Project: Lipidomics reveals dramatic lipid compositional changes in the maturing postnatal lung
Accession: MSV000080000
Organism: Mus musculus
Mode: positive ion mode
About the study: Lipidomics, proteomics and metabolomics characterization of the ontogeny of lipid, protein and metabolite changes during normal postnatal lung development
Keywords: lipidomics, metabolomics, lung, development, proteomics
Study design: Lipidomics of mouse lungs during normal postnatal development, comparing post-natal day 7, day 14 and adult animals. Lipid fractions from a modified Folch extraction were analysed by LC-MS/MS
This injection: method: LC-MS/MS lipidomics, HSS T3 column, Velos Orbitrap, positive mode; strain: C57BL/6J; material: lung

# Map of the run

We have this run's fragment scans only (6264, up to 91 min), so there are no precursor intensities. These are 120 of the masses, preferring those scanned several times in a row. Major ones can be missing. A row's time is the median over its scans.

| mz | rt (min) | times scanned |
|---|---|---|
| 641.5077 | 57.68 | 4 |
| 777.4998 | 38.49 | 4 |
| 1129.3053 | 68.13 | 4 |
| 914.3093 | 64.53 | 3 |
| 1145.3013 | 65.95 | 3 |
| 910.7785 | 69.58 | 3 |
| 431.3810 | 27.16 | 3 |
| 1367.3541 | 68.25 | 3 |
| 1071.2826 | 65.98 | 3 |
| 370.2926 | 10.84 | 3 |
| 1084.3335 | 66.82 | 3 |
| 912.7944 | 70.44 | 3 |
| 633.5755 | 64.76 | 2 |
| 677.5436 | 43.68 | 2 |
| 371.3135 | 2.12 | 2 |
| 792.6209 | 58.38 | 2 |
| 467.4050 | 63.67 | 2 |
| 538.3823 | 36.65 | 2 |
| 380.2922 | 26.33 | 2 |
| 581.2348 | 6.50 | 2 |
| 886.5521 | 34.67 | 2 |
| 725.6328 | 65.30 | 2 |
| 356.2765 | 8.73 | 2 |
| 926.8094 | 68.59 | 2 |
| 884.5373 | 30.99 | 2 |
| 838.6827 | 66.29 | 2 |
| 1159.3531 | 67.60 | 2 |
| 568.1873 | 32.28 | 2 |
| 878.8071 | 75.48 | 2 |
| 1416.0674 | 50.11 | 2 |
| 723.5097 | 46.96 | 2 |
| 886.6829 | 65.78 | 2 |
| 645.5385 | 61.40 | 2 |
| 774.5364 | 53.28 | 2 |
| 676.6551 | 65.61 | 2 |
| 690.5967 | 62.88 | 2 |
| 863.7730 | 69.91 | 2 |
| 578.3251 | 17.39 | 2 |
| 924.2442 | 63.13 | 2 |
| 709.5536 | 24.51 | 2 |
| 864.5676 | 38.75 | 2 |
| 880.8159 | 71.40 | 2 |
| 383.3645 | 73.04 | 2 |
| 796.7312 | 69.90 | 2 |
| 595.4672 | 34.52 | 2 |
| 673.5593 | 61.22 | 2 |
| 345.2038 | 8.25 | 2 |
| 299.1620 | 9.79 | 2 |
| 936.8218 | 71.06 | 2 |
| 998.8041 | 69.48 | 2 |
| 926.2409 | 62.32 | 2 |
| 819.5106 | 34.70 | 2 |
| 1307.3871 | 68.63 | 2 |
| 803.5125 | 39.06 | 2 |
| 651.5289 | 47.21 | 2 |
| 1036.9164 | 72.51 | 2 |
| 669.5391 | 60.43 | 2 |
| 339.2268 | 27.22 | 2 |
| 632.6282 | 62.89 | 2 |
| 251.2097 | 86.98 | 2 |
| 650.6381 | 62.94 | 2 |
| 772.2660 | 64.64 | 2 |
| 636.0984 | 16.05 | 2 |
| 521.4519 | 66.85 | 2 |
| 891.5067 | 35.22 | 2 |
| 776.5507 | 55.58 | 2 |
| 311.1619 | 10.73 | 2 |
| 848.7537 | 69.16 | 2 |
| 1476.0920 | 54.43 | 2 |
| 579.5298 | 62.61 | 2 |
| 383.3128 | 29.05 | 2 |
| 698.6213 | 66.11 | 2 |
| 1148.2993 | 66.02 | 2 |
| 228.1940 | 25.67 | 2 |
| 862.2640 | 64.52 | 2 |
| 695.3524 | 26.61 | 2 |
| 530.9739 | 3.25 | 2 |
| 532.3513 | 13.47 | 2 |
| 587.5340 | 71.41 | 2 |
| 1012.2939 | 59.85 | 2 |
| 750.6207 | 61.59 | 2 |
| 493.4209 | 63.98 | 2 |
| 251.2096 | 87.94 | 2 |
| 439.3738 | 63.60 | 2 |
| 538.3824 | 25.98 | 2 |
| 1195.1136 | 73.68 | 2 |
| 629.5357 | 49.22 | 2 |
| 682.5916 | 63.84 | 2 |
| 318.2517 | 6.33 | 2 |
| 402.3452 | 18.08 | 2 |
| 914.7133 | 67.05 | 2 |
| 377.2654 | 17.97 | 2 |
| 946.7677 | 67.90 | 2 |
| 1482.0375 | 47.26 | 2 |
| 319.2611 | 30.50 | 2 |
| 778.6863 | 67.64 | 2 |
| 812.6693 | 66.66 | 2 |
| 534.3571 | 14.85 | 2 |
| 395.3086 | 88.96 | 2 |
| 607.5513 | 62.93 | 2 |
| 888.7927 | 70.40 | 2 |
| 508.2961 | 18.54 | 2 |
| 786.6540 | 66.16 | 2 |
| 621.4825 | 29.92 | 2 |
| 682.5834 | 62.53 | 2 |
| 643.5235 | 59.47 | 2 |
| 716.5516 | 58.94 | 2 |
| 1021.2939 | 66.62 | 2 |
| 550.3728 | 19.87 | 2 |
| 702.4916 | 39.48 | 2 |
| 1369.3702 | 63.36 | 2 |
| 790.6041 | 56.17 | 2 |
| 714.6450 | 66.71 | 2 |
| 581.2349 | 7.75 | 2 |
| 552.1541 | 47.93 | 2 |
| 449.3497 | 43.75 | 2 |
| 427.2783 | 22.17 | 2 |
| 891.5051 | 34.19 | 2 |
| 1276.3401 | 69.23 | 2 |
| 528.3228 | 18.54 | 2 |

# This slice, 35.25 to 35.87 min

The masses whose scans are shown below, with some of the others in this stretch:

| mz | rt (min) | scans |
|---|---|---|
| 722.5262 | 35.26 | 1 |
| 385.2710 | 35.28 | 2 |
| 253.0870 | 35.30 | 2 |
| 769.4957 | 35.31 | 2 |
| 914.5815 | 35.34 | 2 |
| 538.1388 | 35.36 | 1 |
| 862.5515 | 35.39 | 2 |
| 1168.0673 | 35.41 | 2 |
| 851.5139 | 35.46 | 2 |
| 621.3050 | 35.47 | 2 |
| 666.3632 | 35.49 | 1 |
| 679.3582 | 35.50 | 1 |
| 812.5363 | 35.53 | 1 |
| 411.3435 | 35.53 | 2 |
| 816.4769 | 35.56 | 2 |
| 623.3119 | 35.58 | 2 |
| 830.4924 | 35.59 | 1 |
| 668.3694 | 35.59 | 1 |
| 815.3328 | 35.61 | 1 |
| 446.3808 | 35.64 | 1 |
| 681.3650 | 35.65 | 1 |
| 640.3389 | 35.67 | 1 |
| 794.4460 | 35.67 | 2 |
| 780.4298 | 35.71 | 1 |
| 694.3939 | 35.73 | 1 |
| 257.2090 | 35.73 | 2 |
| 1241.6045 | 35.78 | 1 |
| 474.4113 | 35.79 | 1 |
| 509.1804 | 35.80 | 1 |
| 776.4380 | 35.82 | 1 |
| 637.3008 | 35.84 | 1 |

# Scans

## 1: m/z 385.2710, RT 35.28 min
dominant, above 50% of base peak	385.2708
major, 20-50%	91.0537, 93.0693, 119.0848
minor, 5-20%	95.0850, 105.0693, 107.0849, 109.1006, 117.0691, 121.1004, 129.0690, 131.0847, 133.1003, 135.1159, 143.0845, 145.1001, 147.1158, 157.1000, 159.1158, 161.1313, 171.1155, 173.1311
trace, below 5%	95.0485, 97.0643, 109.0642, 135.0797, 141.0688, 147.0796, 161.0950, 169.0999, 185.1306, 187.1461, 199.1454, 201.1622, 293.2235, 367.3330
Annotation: Ion formula C25H37O3+; adduct and structure open.
Peak assignments:
- m/z 91.0537 C7H7+
- m/z 93.0693 C7H9+
- m/z 95.0485 C6H7O+
- m/z 95.0850 C7H11+
- m/z 97.0643 C6H9O+
- m/z 105.0693 C8H9+
- m/z 107.0849 C8H11+
- m/z 109.0642 C7H9O+
- m/z 109.1006 C8H13+
- m/z 117.0691 C9H9+
- m/z 119.0848 C9H11+
- m/z 121.1004 C9H13+
- m/z 129.0690 C10H9+
- m/z 131.0847 C10H11+
- m/z 133.1003 C10H13+
- m/z 135.0797 C9H11O+
- m/z 135.1159 C10H15+
- m/z 141.0688 C11H9+
- m/z 143.0845 C11H11+
- m/z 145.1001 C11H13+
- m/z 147.0796 C10H11O+
- m/z 147.1158 C11H15+
- m/z 157.1000 C12H13+
- m/z 159.1158 C12H15+
- m/z 161.0950 C11H13O+
- m/z 161.1313 C12H17+
- m/z 169.0999 C13H13+
- m/z 171.1155 C13H15+
- m/z 173.1311 C13H17+
- m/z 185.1306 C14H17+
- m/z 187.1461 C14H19+ (C11H18O3 lost)
- m/z 201.1622 C15H21+ (C10H16O3 lost)
- m/z 293.2235 C22H29+ (C3H8O3 lost)
- m/z 385.2708 precursor

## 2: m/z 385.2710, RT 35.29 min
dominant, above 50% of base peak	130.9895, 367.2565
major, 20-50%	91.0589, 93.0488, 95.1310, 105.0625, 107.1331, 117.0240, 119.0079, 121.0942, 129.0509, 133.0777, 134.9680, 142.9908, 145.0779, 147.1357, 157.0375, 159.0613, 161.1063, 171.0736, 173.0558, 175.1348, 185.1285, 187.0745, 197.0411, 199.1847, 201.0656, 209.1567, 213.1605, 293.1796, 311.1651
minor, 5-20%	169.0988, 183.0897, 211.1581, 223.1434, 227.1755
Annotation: Ion formula C25H37O3+; adduct and structure open. This scan alone may not settle the call. Much of the strong signal is not assigned to this ion.

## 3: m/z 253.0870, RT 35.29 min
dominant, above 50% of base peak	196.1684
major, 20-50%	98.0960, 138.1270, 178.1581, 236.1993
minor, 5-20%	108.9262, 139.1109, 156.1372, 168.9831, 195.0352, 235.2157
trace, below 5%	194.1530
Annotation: By mass alone: 139.1109 C9H15O+.

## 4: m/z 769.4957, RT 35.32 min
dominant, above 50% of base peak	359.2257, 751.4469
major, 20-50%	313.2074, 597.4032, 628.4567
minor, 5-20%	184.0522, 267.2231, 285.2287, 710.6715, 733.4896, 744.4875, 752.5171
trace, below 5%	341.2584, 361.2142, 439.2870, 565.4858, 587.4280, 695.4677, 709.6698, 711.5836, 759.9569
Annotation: Ion formula probably C42H74O10P+. This scan alone may not settle the call. Much of the strong signal is not assigned to this ion.

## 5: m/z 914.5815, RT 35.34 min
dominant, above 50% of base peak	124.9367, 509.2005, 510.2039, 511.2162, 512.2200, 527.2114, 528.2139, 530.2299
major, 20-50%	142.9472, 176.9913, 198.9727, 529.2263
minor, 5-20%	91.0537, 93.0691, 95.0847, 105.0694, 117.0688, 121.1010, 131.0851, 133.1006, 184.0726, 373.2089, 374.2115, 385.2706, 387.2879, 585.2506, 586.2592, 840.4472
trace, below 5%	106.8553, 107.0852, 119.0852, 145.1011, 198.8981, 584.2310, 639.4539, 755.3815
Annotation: By mass alone: 133.1006 C10H13+, 131.0851 C10H11+, 121.1010 C9H13+, 117.0688 C9H9+, 105.0694 C8H9+, 95.0847 C7H11+, 93.0691 C7H9+, 91.0537 C7H7+.

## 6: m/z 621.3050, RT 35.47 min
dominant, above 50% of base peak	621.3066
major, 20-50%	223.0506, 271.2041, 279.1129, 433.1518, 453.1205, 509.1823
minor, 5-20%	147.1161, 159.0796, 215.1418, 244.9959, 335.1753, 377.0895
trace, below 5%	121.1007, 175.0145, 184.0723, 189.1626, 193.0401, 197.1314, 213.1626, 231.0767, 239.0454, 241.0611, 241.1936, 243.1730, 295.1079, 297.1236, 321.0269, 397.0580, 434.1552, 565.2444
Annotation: Likely formula C33H50O7P2 ([M+H]+, ion C33H51O7P2+). Likely class: Benzene and substituted derivatives.
Peak assignments:
- m/z 147.1161 C11H15+
- m/z 159.0796 C11H11O+
- m/z 189.1626 C14H21+
- m/z 213.1626 C16H21+
- m/z 215.1418 C15H19O+
- m/z 223.0506 C11H12O3P+
- m/z 239.0454 C11H12O4P+
- m/z 241.0611 C11H14O4P+
- m/z 241.1936 C18H25+
- m/z 243.1730 C17H23O+
- m/z 244.9959 C5H11O7P2+
- m/z 271.2041 C19H27O+
- m/z 279.1129 C15H20O3P+
- m/z 295.1079 C15H20O4P+
- m/z 297.1236 C15H22O4P+
- m/z 321.0269 C11H15O7P2+
- m/z 335.1753 C19H28O3P+
- m/z 377.0895 C15H23O7P2+
- m/z 397.0580 C17H19O7P2+
- m/z 433.1518 C19H31O7P2+ (C14H20 lost)
- m/z 453.1205 C21H27O7P2+ (C12H24 lost)
- m/z 509.1823 C25H35O7P2+ (C8H16 lost)
- m/z 565.2444 C29H43O7P2+ (C4H8 lost)
- m/z 621.3066 precursor

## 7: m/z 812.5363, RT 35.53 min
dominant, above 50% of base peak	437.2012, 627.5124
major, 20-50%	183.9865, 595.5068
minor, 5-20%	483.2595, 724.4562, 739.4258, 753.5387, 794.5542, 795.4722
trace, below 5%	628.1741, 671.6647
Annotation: Ion formula probably C44H79NO10P+.
Peak assignments:
- m/z 595.5068 C40H67O3+
- m/z 753.5387 C43H78O8P+ (CHNO2 lost)

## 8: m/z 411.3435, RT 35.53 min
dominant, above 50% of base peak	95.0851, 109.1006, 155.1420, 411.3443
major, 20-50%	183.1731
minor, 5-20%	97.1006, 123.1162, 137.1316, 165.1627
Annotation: Ion formula probably C25H47O4+.
Peak assignments:
- m/z 95.0851 C7H11+
- m/z 97.1006 C7H13+
- m/z 109.1006 C8H13+
- m/z 123.1162 C9H15+
- m/z 137.1316 C10H17+
- m/z 155.1420 C10H19O+
- m/z 165.1627 C12H21+
- m/z 183.1731 C12H23O+
- m/z 411.3443 precursor

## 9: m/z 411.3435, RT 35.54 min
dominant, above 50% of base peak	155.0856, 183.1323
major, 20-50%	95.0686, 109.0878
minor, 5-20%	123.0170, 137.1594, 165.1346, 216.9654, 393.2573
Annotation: Ion formula C25H47O4+; adduct and structure open. This scan alone may not settle the call. Much of the strong signal is not assigned to this ion.

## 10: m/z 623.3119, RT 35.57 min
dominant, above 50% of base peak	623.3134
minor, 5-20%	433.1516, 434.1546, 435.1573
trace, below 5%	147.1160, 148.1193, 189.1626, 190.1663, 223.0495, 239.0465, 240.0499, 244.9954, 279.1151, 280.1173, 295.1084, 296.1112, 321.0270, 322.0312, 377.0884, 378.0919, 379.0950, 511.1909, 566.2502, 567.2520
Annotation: Ion formula probably C33H51O7P2+. What was isolated is the M+2 isotope of that ion.

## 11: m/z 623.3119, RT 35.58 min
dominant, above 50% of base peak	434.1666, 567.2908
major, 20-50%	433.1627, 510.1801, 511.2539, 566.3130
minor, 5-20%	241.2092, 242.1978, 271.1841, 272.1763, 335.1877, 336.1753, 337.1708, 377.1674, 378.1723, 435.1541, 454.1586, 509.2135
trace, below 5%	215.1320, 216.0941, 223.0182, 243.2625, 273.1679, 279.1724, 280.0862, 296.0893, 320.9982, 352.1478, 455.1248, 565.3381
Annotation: Ion formula probably C33H51O7P2+. What was isolated is the M+2 isotope of that ion.

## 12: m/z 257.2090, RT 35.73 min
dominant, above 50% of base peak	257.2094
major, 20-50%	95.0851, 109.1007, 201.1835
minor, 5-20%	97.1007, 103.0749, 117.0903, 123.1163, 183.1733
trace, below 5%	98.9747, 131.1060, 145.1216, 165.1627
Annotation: Ion formula C15H29O3+; adduct and structure open. Likely class: Glycerolipids.
Peak assignments:
- m/z 95.0851 C7H11+ (C8H18O3 lost)
- m/z 97.1007 C7H13+ (C8H16O3 lost)
- m/z 103.0749 C5H11O2+ (C10H18O lost)
- m/z 109.1007 C8H13+ (C7H16O3 lost)
- m/z 117.0903 C6H13O2+ (C9H16O lost)
- m/z 123.1163 C9H15+ (C6H14O3 lost)
- m/z 165.1627 C12H21+ (C3H8O3 lost)
- m/z 183.1733 C12H23O+ (C3H6O2 lost)
- m/z 201.1835 C12H25O2+ (C3H4O lost)
- m/z 257.2094 precursor

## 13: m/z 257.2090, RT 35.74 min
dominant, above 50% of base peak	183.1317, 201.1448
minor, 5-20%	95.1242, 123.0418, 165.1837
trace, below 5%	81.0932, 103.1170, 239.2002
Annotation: Ion formula probably C15H29O3+. Much of the strong signal is not assigned to this ion.

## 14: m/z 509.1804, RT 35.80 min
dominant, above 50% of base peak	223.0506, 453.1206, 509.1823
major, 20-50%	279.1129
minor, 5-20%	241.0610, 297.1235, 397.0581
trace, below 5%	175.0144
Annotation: Likely metal adduct ion.

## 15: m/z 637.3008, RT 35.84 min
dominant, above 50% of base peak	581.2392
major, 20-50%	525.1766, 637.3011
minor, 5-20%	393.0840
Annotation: Losses from the precursor: C4H8 to 581.2392. Tentative formulas, best first: C29H49O15+ 0.89. Top candidate: [M+H]+ of C29H48O15. Under C29H49O15+: assigned ions: 581.2392 C25H41O15+, 525.1766 C21H33O15+, 393.0840 C11H21O15+.

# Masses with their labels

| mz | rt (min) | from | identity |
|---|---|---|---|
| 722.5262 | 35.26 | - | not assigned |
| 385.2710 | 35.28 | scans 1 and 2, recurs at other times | C25H37O3+ (perhaps background, or a peak's tail) |
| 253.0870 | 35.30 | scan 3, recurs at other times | not assigned (perhaps background, or a peak's tail) |
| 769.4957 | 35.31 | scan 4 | tentatively C42H74O10P+ (the spectrum may be mixed) |
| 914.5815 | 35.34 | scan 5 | not assigned |
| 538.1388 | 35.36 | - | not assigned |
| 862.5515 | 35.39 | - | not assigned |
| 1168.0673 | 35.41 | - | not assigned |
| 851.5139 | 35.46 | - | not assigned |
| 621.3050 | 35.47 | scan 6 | probably C33H50O7P2 [M+H]+ |
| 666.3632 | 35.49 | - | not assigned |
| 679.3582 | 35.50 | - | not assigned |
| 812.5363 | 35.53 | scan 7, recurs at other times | tentatively C44H79NO10P+ (perhaps background, or a peak's tail) |
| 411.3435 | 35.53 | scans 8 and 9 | tentatively C25H47O4+ |
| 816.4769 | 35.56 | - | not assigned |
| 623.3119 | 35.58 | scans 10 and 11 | perhaps an isotope peak of C33H51O7P2+ |
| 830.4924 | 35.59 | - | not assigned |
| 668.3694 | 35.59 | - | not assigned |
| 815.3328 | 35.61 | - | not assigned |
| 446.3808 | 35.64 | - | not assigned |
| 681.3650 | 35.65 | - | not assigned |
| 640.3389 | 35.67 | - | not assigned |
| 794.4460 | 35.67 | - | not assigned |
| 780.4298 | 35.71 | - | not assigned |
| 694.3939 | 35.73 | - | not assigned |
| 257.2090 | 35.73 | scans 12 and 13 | C15H29O3+ |
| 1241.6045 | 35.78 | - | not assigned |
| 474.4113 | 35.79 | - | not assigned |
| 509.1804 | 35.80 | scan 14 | probably a metal adduct ion |
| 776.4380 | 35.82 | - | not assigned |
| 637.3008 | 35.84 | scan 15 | not assigned |